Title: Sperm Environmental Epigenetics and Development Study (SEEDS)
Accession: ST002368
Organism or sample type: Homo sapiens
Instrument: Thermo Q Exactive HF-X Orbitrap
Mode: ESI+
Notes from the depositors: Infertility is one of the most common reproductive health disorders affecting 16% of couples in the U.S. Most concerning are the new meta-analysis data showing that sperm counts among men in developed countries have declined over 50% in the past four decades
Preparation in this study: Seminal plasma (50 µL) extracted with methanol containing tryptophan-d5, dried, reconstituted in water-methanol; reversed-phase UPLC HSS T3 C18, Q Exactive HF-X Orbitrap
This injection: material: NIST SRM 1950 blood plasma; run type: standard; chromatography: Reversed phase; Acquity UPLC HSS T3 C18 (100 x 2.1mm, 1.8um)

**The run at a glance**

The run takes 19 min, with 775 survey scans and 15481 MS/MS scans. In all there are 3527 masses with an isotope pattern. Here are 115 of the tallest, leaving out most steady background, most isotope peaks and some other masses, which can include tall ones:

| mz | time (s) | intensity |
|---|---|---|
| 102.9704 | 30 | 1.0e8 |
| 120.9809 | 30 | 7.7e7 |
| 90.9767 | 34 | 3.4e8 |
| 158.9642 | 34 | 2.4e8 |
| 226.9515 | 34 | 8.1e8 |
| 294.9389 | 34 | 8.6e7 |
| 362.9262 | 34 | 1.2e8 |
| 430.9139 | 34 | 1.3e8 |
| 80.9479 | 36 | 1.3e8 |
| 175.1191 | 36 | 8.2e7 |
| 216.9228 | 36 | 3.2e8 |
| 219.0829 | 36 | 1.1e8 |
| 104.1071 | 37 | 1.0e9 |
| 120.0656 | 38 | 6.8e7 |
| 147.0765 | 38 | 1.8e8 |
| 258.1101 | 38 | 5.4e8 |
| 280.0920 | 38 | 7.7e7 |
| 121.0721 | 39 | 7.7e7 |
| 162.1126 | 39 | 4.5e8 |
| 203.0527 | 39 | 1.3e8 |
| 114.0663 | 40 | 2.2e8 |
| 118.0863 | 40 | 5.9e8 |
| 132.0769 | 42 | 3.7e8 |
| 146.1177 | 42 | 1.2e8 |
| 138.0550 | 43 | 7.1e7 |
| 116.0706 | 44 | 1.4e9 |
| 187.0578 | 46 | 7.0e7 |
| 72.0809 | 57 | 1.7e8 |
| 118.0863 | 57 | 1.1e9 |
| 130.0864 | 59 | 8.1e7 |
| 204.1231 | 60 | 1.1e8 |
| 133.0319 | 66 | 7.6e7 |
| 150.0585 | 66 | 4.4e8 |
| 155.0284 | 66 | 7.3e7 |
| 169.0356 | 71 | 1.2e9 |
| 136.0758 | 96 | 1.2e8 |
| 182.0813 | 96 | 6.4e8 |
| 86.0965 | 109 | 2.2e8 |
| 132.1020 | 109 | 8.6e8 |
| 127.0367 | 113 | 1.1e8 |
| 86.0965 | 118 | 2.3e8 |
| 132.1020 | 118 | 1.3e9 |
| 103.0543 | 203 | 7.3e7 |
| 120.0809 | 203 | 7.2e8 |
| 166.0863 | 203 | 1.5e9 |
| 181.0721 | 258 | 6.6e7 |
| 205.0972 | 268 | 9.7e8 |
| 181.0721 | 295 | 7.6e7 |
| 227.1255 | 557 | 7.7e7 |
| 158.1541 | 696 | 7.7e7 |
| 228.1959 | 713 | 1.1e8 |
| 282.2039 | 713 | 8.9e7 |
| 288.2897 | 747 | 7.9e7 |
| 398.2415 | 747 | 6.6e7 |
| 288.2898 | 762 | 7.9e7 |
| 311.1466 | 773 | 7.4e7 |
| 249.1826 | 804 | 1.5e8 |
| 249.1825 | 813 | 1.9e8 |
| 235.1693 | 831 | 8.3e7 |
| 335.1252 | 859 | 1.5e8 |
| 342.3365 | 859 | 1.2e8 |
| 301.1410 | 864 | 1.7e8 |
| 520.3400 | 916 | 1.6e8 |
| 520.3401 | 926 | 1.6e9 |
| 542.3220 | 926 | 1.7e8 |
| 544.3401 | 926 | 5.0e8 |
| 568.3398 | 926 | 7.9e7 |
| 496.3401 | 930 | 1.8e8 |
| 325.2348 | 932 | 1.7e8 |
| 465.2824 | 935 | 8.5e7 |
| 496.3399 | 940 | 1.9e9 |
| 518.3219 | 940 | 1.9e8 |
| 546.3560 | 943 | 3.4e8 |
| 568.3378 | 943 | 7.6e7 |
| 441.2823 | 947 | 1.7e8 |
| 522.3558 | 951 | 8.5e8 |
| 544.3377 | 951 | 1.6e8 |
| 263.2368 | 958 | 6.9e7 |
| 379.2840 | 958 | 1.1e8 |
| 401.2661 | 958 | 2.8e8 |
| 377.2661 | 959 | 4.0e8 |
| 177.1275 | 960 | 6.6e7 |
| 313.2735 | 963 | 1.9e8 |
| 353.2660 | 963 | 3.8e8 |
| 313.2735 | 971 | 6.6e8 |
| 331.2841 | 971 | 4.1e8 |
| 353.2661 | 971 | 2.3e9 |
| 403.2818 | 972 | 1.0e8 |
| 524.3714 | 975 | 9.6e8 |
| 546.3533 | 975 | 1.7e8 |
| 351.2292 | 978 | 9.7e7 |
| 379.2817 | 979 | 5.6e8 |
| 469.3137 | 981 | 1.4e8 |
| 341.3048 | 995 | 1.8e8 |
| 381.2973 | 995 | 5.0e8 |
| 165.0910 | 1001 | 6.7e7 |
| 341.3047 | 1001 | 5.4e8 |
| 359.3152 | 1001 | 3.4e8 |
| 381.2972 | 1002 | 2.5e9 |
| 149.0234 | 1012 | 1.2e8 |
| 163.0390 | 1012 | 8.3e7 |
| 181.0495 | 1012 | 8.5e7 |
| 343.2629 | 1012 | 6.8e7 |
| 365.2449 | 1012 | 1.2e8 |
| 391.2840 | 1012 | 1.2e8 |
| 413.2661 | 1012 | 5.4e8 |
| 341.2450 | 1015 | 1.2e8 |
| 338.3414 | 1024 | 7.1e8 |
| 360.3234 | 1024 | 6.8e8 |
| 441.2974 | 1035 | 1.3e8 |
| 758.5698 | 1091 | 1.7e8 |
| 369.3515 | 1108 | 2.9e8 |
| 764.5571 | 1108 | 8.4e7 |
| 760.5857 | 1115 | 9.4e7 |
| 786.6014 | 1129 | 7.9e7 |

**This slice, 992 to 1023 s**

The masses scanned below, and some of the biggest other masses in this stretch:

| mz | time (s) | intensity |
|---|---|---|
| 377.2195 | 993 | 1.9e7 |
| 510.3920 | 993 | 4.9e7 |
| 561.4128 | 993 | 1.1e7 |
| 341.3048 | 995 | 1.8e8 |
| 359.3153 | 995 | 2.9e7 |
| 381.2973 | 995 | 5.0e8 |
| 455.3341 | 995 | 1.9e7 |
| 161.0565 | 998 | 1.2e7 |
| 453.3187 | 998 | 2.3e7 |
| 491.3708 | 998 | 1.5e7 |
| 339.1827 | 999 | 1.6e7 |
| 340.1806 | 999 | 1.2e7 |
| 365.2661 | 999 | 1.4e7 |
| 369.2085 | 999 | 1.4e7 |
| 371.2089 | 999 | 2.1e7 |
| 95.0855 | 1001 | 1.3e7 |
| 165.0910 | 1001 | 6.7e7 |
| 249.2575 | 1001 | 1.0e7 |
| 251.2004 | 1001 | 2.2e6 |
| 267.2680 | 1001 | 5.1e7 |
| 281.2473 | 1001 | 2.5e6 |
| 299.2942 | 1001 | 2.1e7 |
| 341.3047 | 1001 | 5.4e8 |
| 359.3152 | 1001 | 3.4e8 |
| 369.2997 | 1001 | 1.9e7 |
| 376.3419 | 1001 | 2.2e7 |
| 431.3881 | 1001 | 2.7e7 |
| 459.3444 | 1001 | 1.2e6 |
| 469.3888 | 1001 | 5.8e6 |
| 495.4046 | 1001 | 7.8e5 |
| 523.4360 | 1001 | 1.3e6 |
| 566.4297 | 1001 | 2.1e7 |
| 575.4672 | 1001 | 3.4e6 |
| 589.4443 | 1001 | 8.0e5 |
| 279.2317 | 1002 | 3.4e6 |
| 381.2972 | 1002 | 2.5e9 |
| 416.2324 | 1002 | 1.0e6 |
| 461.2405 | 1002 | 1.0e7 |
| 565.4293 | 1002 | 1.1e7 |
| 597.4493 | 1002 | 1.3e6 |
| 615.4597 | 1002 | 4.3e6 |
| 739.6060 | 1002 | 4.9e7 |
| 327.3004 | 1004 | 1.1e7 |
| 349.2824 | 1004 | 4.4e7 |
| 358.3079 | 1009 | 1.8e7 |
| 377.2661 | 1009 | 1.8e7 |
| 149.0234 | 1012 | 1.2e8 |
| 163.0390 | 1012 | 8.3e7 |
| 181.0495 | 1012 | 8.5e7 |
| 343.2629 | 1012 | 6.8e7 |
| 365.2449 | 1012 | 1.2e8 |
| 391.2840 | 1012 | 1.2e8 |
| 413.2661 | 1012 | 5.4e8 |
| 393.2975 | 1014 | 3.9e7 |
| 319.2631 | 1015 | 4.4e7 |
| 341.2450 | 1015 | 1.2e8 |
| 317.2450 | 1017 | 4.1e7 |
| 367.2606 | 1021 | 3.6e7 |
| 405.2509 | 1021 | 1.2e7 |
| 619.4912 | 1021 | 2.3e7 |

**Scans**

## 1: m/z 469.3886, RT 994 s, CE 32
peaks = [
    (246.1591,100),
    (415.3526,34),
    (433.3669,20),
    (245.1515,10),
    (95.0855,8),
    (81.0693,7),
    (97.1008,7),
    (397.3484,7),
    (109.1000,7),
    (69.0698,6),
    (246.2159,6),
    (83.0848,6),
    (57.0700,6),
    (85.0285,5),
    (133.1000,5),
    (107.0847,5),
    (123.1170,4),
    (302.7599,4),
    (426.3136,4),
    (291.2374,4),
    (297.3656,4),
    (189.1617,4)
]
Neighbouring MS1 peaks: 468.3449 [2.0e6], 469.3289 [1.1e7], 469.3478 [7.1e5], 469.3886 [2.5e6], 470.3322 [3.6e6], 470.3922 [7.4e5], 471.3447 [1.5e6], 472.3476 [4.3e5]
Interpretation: Low-mass fragments fit 97.1008 C7H13+, 95.0855 C7H11+, 85.0285 C4H5O2+, 69.0698 C5H9+, 57.0700 C4H9+. No confident formula. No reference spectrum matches. The spectrum may be mixed.

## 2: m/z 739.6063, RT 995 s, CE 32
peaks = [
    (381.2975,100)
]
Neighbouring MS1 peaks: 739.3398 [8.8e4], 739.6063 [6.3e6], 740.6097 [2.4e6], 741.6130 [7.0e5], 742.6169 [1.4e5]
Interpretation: A weak lead: MG 18:0, C21H42O4, [2M+Na]+. This ion alone may not settle the call. Confidence 0.67.
Annotated peaks:
  381.2975 C21H42NaO4+

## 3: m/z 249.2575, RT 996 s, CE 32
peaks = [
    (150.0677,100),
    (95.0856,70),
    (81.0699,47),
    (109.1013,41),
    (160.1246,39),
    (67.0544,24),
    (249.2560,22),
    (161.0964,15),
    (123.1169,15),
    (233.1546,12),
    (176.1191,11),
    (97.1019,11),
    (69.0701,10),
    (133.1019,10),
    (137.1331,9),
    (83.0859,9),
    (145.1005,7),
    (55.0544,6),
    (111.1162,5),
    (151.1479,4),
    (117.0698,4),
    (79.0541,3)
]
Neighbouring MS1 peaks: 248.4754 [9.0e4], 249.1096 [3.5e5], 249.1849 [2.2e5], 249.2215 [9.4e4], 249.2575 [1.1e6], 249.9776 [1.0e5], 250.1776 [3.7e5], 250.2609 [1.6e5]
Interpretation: Ion formula C18H33+; adduct and structure open. Confidence 0.98.
Annotated peaks:
  55.0544 C4H7+
  67.0544 C5H7+
  69.0701 C5H9+
  81.0699 C6H9+
  83.0859 C6H11+
  95.0856 C7H11+
  97.1019 C7H13+
  109.1013 C8H13+
  111.1162 C8H15+
  123.1169 C9H15+
  137.1331 C10H17+
  151.1479 C11H19+
  249.2560 precursor
Structure candidates for C18H34O [M+H-H2O]+, most likely first:
  octadeca-10,12-dien-9-ol, CCCCCC=CC=CC(O)CCCCCCCC 13%
  octadeca-9,12-dien-8-ol, CCCCCC=CCC=CC(O)CCCCCCC 11%
  octadeca-8,10-dien-7-ol, CCCCCCCC=CC=CC(O)CCCCCC 11%
  octadeca-7,9-dien-6-ol, CCCCCCCCC=CC=CC(O)CCCCC 5%
  something else 60%

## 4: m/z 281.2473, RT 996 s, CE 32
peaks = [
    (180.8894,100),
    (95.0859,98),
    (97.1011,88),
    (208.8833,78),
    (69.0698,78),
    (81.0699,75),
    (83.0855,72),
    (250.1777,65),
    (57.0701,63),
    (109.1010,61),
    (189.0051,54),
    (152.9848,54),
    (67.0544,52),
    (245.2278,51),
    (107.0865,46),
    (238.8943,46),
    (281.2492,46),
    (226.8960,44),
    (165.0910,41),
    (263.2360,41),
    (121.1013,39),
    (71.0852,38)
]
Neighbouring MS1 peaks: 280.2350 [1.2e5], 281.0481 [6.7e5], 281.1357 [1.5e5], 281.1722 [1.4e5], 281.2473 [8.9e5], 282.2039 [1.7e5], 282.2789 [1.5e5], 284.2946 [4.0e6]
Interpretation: Ion formula C18H33O2+; adduct and structure open. Confidence 1.00. Class: Fatty Acyls. The spectrum may be mixed.
Annotated peaks:
  57.0701 C4H9+
  67.0544 C5H7+
  69.0698 C5H9+
  71.0852 C5H11+
  81.0699 C6H9+
  83.0855 C6H11+
  95.0859 C7H11+
  97.1011 C7H13+
  107.0865 C8H11+
  109.1010 C8H13+
  121.1013 C9H13+
  281.2492 precursor

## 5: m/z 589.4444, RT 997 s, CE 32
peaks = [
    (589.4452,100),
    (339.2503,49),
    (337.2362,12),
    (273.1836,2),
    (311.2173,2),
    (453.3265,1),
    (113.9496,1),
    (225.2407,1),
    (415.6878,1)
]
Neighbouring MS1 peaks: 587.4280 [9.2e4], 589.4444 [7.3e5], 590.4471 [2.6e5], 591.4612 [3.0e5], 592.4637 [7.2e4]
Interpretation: Ion formula probably C34H62NaO6+. This scan alone may not settle the call. Confidence 0.80.
Annotated peaks:
  337.2362 C18H34NaO4+
  339.2503 C18H36NaO4+
  589.4452 precursor

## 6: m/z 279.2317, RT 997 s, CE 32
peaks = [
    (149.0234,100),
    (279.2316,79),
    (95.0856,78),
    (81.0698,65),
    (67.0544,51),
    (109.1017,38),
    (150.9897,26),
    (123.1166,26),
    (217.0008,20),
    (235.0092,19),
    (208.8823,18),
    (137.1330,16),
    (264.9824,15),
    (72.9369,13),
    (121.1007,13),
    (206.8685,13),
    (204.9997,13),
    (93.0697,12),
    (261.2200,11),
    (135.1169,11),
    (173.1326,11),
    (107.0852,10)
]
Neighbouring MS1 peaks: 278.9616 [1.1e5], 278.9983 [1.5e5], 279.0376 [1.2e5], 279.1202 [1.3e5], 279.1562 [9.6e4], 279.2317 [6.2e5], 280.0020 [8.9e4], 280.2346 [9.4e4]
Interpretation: Ion formula C18H31O2+; adduct and structure open. Confidence 1.00. Class: Fatty Acyls. The spectrum may be mixed.
Annotated peaks:
  67.0544 C5H7+
  81.0698 C6H9+
  93.0697 C7H9+
  95.0856 C7H11+
  107.0852 C8H11+
  109.1017 C8H13+
  121.1007 C9H13+
  123.1166 C9H15+
  135.1169 C10H15+
  137.1330 C10H17+
  279.2316 precursor

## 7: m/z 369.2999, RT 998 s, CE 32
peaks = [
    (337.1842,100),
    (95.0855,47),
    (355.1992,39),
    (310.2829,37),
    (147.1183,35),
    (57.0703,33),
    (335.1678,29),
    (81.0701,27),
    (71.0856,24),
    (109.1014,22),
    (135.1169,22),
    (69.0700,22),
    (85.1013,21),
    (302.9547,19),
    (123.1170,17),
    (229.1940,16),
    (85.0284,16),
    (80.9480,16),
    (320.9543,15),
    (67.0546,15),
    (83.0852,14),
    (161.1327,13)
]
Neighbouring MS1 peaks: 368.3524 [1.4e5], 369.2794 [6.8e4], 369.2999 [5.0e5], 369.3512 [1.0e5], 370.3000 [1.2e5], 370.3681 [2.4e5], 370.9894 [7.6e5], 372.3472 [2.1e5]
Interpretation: Ion formula C22H41O4+; adduct and structure open. Confidence 0.97.
Annotated peaks:
  57.0703 C4H9+
  67.0546 C5H7+
  69.0700 C5H9+
  71.0856 C5H11+
  81.0701 C6H9+
  83.0852 C6H11+
  85.0284 C4H5O2+
  85.1013 C6H13+
  95.0855 C7H11+
  109.1014 C8H13+
  123.1170 C9H15+
  135.1169 C10H15+
  161.1327 C12H17+

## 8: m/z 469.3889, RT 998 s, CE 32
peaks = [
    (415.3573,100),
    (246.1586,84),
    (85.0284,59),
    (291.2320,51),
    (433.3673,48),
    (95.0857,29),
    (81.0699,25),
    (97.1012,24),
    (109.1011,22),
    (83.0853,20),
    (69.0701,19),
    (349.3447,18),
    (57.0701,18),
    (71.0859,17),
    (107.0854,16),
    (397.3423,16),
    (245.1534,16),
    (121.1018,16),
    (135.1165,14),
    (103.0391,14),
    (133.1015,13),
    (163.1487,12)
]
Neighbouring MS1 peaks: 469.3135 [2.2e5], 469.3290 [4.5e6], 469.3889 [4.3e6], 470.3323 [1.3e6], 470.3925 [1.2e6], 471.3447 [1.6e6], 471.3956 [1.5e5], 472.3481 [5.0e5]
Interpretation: Mass differences fit 2 H2O to 433.3673, 3 H2O to 415.3573. Low-mass fragments fit 163.1487 C12H19+, 135.1165 C10H15+, 133.1015 C10H13+, 121.1018 C9H13+, 109.1011 C8H13+, 107.0854 C8H11+, 103.0391 C4H7O3+, 97.1012 C7H13+, 95.0857 C7H11+, 85.0284 C4H5O2+, 83.0853 C6H11+, 81.0699 C6H9+, 71.0859 C5H11+, 69.0701 C5H9+, 57.0701 C4H9+. No confident formula. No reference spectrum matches. The spectrum may be mixed.

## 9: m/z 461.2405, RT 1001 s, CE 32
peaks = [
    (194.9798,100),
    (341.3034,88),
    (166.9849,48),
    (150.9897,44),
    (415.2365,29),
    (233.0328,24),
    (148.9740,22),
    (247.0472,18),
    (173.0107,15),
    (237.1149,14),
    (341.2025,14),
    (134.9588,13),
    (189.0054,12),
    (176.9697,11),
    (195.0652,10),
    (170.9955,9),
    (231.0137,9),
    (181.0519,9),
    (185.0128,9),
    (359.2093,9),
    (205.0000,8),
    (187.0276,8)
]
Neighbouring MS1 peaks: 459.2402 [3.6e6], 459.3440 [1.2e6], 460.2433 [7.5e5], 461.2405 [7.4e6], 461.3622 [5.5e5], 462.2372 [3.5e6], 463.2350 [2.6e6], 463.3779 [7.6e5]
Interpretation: Mass differences fit CH2O2 to 415.2365. No confident formula. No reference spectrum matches.

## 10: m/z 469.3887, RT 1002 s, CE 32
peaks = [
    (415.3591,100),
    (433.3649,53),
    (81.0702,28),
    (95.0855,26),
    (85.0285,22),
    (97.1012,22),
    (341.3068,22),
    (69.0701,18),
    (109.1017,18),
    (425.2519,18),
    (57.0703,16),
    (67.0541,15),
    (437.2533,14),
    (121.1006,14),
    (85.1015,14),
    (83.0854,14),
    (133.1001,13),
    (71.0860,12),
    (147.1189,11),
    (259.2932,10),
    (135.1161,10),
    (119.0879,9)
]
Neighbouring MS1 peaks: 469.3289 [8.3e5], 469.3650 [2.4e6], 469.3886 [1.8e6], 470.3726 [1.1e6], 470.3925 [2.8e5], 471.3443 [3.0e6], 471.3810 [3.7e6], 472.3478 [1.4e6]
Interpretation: Low-mass fragments fit 109.1017 C8H13+, 97.1012 C7H13+, 95.0855 C7H11+, 85.1015 C6H13+, 85.0285 C4H5O2+, 83.0854 C6H11+, 81.0702 C6H9+, 71.0860 C5H11+, 69.0701 C5H9+, 67.0541 C5H7+, 57.0703 C4H9+. No confident formula. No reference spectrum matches. The spectrum may be mixed.

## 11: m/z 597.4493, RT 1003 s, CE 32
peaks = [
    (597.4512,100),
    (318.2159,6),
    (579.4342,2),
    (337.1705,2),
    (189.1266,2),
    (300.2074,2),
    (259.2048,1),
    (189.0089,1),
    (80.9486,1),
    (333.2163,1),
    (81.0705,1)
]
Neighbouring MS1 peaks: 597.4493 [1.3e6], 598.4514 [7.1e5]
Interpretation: Ion formula probably C36H62NaO5+. This ion alone may not settle the call.

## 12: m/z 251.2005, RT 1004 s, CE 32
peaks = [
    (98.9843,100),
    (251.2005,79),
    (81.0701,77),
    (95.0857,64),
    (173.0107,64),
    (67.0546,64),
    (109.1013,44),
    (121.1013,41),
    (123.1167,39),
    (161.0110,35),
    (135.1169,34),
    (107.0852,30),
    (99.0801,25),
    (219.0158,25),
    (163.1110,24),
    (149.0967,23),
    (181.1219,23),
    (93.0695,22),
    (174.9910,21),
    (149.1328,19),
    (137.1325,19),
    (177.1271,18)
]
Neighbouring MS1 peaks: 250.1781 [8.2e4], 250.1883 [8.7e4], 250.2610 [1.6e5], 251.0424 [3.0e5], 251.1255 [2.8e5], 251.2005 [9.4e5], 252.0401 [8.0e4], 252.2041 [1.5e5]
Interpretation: Ion formula C16H27O2+; adduct and structure open. Confidence 1.00.
Annotated peaks:
  67.0546 C5H7+
  81.0701 C6H9+
  93.0695 C7H9+
  95.0857 C7H11+
  99.0801 C6H11O+
  107.0852 C8H11+
  109.1013 C8H13+
  121.1013 C9H13+
  123.1167 C9H15+
  135.1169 C10H15+
  137.1325 C10H17+
  149.0967 C10H13O+
  149.1328 C11H17+
  163.1110 C11H15O+
  177.1271 C12H17O+
  181.1219 C11H17O2+
  251.2005 precursor

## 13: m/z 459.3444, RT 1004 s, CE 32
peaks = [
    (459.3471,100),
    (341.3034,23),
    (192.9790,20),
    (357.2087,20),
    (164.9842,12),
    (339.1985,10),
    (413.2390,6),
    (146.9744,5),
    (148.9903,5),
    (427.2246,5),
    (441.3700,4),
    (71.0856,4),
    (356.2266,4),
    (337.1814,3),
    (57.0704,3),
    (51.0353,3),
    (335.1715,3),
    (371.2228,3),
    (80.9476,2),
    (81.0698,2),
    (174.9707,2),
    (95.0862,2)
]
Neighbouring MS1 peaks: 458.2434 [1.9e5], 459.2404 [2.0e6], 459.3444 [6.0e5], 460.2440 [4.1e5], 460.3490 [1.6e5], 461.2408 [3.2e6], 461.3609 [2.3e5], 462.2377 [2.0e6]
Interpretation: Ion formula probably C27H48NaO4+. This ion alone may not settle the call. The spectrum may be mixed.

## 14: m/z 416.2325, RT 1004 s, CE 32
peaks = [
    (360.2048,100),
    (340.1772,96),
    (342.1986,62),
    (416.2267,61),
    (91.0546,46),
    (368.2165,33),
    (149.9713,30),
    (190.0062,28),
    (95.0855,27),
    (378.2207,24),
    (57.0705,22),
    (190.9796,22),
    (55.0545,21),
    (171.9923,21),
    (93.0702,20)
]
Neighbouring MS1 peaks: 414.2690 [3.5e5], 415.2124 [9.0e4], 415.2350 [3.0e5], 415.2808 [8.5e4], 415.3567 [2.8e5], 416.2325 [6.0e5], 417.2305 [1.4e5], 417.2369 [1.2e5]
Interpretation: Low-mass fragments fit 95.0855 C7H11+, 93.0702 C7H9+, 91.0546 C7H7+, 57.0705 C4H9+, 55.0545 C4H7+. No confident formula. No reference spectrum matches.

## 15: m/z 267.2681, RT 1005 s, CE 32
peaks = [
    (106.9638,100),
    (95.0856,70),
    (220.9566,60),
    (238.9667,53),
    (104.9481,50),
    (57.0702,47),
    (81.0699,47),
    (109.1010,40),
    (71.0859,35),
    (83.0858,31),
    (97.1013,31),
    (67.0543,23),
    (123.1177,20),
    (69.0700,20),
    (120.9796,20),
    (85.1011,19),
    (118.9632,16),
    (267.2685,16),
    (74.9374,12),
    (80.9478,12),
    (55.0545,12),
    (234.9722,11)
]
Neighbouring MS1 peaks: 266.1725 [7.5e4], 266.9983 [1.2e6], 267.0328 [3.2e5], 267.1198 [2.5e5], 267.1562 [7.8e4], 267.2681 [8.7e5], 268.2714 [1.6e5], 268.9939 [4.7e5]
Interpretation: Ion formula probably C18H35O+. Confidence 0.52. The spectrum may be mixed.
Annotated peaks:
  55.0545 C4H7+
  57.0702 C4H9+
  67.0543 C5H7+
  69.0700 C5H9+
  71.0859 C5H11+
  81.0699 C6H9+
  83.0858 C6H11+
  85.1011 C6H13+
  95.0856 C7H11+
  97.1013 C7H13+
  109.1010 C8H13+
  123.1177 C9H15+
  267.2685 precursor

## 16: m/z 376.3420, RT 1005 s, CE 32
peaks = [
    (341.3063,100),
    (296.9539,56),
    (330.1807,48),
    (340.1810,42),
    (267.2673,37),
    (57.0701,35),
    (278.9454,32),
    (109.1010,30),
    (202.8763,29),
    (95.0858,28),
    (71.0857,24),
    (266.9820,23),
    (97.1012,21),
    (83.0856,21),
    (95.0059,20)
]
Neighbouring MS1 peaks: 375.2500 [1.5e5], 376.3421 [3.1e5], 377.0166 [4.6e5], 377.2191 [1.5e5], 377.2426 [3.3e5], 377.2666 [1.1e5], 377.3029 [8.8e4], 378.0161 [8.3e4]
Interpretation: Appears at about the same time as scan 2, and together they fit one molecule, C21H42O4, as [2M+Na]+ there and [M+NH4]+ here. Probably MG 18:0, C21H42O4, as [M+NH4]+. The spectrum may be mixed.

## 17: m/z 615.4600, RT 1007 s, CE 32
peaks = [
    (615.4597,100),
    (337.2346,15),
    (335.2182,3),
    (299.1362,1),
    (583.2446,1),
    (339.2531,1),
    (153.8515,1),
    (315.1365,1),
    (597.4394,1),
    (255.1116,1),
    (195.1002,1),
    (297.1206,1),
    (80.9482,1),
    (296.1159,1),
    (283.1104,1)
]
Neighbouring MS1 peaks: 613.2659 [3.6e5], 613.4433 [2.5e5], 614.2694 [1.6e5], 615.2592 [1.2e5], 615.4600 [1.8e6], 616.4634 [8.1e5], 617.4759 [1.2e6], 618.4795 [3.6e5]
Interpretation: C36H64NaO6+; most likely C36H64O6 as [M+Na]+. No structure assigned. This scan alone may not settle the call. Confidence 0.73.
Annotated peaks:
  195.1002 C9H16NaO3+
  337.2346 C18H34NaO4+
  339.2531 C20H35O4+
  615.4597 precursor

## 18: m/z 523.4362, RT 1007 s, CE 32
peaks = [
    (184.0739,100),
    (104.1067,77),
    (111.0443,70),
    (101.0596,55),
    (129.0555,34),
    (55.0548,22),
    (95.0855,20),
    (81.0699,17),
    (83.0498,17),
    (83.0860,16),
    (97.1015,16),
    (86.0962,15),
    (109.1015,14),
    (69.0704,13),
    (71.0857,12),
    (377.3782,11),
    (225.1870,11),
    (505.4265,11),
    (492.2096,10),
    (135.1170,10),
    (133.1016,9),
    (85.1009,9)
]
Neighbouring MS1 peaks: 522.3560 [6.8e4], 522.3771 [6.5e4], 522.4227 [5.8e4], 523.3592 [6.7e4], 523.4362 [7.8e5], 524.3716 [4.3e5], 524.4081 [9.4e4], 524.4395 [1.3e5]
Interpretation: Mass differences fit H2O to 505.4265, C6H10O4 to 377.3782. Low-mass fragments fit 135.1170 C10H15+, 133.1016 C10H13+, 111.0443 C6H7O2+, 109.1015 C8H13+, 104.1067 C5H14NO+, 101.0596 C5H9O2+, 97.1015 C7H13+, 95.0855 C7H11+, 86.0962 C5H12N+, 85.1009 C6H13+, 83.0860 C6H11+, 83.0498 C5H7O+, 81.0699 C6H9+, 71.0857 C5H11+, 69.0704 C5H9+, 55.0548 C4H7+. No confident formula. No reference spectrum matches.

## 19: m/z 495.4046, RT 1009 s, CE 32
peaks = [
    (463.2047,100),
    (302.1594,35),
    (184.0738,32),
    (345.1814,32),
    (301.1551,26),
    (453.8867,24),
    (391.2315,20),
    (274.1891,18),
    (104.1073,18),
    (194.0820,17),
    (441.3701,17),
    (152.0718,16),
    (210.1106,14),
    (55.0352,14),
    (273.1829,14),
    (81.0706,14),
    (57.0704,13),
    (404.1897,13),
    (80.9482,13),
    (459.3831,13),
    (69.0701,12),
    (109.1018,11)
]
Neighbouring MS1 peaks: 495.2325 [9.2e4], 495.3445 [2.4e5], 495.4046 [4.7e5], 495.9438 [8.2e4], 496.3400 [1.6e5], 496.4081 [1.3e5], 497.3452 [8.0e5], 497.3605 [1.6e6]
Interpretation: Mass differences fit 2 H2O to 459.3831. Low-mass fragments fit 109.1018 C8H13+, 104.1073 C5H14NO+, 69.0701 C5H9+, 57.0704 C4H9+. No confident formula. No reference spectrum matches.

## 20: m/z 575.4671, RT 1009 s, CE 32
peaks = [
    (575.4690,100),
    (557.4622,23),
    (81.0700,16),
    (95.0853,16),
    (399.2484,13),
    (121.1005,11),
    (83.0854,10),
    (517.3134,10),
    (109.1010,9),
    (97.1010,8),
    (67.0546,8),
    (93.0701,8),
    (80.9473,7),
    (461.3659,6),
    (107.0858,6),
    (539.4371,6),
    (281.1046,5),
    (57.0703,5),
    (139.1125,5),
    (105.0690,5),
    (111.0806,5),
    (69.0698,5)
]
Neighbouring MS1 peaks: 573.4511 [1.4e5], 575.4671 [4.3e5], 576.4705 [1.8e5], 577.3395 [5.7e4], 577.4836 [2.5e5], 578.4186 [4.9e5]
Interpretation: Ion formula C36H63O5+; adduct and structure open. Confidence 0.97.
Annotated peaks:
  57.0703 C4H9+
  67.0546 C5H7+
  69.0698 C5H9+
  81.0700 C6H9+
  83.0854 C6H11+
  93.0701 C7H9+
  95.0853 C7H11+
  97.1010 C7H13+
  107.0858 C8H11+
  109.1010 C8H13+
  111.0806 C7H11O+
  121.1005 C9H13+
  139.1125 C9H15O+
  575.4690 precursor

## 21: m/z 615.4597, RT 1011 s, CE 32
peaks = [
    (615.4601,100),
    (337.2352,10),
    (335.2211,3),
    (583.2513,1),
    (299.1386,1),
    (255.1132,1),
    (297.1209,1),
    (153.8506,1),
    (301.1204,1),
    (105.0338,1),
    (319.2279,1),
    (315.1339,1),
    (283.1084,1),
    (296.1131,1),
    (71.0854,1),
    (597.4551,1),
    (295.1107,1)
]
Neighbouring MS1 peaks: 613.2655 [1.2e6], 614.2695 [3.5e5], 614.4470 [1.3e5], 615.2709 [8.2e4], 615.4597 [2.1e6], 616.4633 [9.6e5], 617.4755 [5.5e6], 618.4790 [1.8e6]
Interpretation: C36H64NaO6+; most likely C36H64O6 as [M+Na]+. No structure assigned. This scan alone may not settle the call. Confidence 0.73.
Annotated peaks:
  71.0854 C5H11+
  105.0338 C7H5O+
  319.2279 C20H31O3+
  335.2211 C20H31O4+
  337.2352 C18H34NaO4+
  615.4601 precursor

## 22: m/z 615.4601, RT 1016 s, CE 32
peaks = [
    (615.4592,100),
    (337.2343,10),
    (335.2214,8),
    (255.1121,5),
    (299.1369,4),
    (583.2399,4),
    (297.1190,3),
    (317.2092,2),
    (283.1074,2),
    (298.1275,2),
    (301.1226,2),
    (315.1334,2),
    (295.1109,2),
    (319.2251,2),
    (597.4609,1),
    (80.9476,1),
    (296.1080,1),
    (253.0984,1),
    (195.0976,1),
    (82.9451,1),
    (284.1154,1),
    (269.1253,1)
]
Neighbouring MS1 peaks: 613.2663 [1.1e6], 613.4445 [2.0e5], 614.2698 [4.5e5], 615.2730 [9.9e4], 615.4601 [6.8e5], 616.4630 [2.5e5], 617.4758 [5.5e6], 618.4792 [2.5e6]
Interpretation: Ion formula probably C36H64NaO6+. This ion alone may not settle the call.

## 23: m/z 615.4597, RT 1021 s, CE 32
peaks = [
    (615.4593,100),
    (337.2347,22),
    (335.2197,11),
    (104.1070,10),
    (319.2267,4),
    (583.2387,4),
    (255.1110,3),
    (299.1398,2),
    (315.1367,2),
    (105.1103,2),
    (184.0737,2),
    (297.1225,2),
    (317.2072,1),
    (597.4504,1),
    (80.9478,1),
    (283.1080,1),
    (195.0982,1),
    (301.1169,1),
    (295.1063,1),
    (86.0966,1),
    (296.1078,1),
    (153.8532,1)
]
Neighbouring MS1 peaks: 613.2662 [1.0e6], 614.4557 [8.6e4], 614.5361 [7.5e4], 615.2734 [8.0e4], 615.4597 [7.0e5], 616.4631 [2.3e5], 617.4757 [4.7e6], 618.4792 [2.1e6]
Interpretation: Low-mass fragments fit 104.1070 C5H14NO+, 86.0966 C5H12N+. No confident formula. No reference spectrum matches.

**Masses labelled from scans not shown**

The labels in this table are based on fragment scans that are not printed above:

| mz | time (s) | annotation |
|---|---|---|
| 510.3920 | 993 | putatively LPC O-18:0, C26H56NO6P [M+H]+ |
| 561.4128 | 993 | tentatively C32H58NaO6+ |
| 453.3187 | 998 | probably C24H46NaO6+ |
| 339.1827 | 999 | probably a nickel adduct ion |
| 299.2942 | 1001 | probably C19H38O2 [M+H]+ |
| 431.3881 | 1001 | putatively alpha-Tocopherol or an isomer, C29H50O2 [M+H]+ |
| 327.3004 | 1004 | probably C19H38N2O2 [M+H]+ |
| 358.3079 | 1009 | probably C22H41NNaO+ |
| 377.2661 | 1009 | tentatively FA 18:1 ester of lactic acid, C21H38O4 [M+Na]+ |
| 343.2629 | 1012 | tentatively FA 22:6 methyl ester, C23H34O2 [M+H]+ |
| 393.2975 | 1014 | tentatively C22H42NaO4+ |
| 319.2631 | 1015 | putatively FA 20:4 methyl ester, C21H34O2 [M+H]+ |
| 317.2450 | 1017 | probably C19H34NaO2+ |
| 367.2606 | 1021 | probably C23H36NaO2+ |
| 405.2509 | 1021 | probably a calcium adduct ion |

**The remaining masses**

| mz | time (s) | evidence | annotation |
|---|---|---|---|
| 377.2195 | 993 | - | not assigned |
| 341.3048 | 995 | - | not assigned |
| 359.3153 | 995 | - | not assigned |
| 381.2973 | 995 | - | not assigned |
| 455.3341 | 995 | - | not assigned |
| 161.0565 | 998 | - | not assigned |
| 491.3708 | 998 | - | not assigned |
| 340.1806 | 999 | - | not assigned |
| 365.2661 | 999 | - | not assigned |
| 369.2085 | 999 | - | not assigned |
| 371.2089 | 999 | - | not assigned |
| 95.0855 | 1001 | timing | probably an in-source fragment of the molecule that gives 369.2997 (C22H41O4+) |
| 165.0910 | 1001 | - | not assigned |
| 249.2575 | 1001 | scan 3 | C18H33+ |
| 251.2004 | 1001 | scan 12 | C16H27O2+ |
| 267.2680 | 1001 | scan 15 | tentatively C18H35O+ (the spectrum may be mixed) |
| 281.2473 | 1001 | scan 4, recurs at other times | C18H33O2+ (the spectrum may be mixed) (perhaps background, or a peak's tail) |
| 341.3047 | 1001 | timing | probably [M+H-H2O]+ of the molecule that gives 376.3419 (likely MG 18:0) |
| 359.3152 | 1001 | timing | probably [M+H]+ of the molecule that gives 376.3419 (likely MG 18:0) |
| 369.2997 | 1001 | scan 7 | C22H41O4+ |
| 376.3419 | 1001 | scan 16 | likely MG 18:0, C21H42O4 [M+NH4]+ (the spectrum may be mixed) |
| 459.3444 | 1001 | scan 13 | tentatively C27H48NaO4+ (the spectrum may be mixed) |
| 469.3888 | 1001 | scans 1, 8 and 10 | not assigned |
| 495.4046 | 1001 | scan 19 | not assigned |
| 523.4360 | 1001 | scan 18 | not assigned |
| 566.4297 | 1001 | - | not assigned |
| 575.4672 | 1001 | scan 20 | C36H63O5+ |
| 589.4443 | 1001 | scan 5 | tentatively C34H62NaO6+ |
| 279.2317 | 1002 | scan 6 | C18H31O2+ (the spectrum may be mixed) |
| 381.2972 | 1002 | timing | probably [M+Na]+ of the molecule that gives 376.3419 (likely MG 18:0) |
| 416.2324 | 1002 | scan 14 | not assigned |
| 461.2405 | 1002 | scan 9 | not assigned |
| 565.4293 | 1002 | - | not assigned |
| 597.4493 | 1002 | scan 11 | tentatively C36H62NaO5+ |
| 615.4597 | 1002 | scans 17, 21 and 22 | probably C36H64O6 [M+Na]+ |
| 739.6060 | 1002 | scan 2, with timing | probably [2M+Na]+ of the molecule that gives 376.3419 (likely MG 18:0) |
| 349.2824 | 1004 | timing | probably [M+Na]+ of the molecule that gives 327.3004 (C19H38N2O2) |
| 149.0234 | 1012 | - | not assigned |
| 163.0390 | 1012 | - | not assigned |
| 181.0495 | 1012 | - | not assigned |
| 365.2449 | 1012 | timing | probably [M+Na]+ of the molecule that gives 343.2629 (tentatively FA 22:6 methyl ester) |
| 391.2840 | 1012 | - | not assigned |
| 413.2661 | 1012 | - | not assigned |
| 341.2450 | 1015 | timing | probably [M+Na]+ of the molecule that gives 319.2631 (putatively FA 20:4 methyl ester) |
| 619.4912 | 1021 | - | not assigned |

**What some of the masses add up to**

- At 1001 s, 5 masses probably come from one molecule, likely MG 18:0 (C21H42O4): 376.3419 [M+NH4]+, 359.3152 [M+H]+, 381.2972 [M+Na]+, 341.3047 [M+H-H2O]+ and 739.6060 [2M+Na]+.
- At 1004 s, 2 masses probably come from one molecule, C19H38N2O2: 327.3004 [M+H]+ and 349.2824 [M+Na]+.
- At 1012 s, 2 masses probably come from one molecule, tentatively FA 22:6 methyl ester (C23H34O2): 343.2629 [M+H]+ and 365.2449 [M+Na]+.
- At 1015 s, 2 masses probably come from one molecule, putatively FA 20:4 methyl ester (C21H34O2): 319.2631 [M+H]+ and 341.2450 [M+Na]+.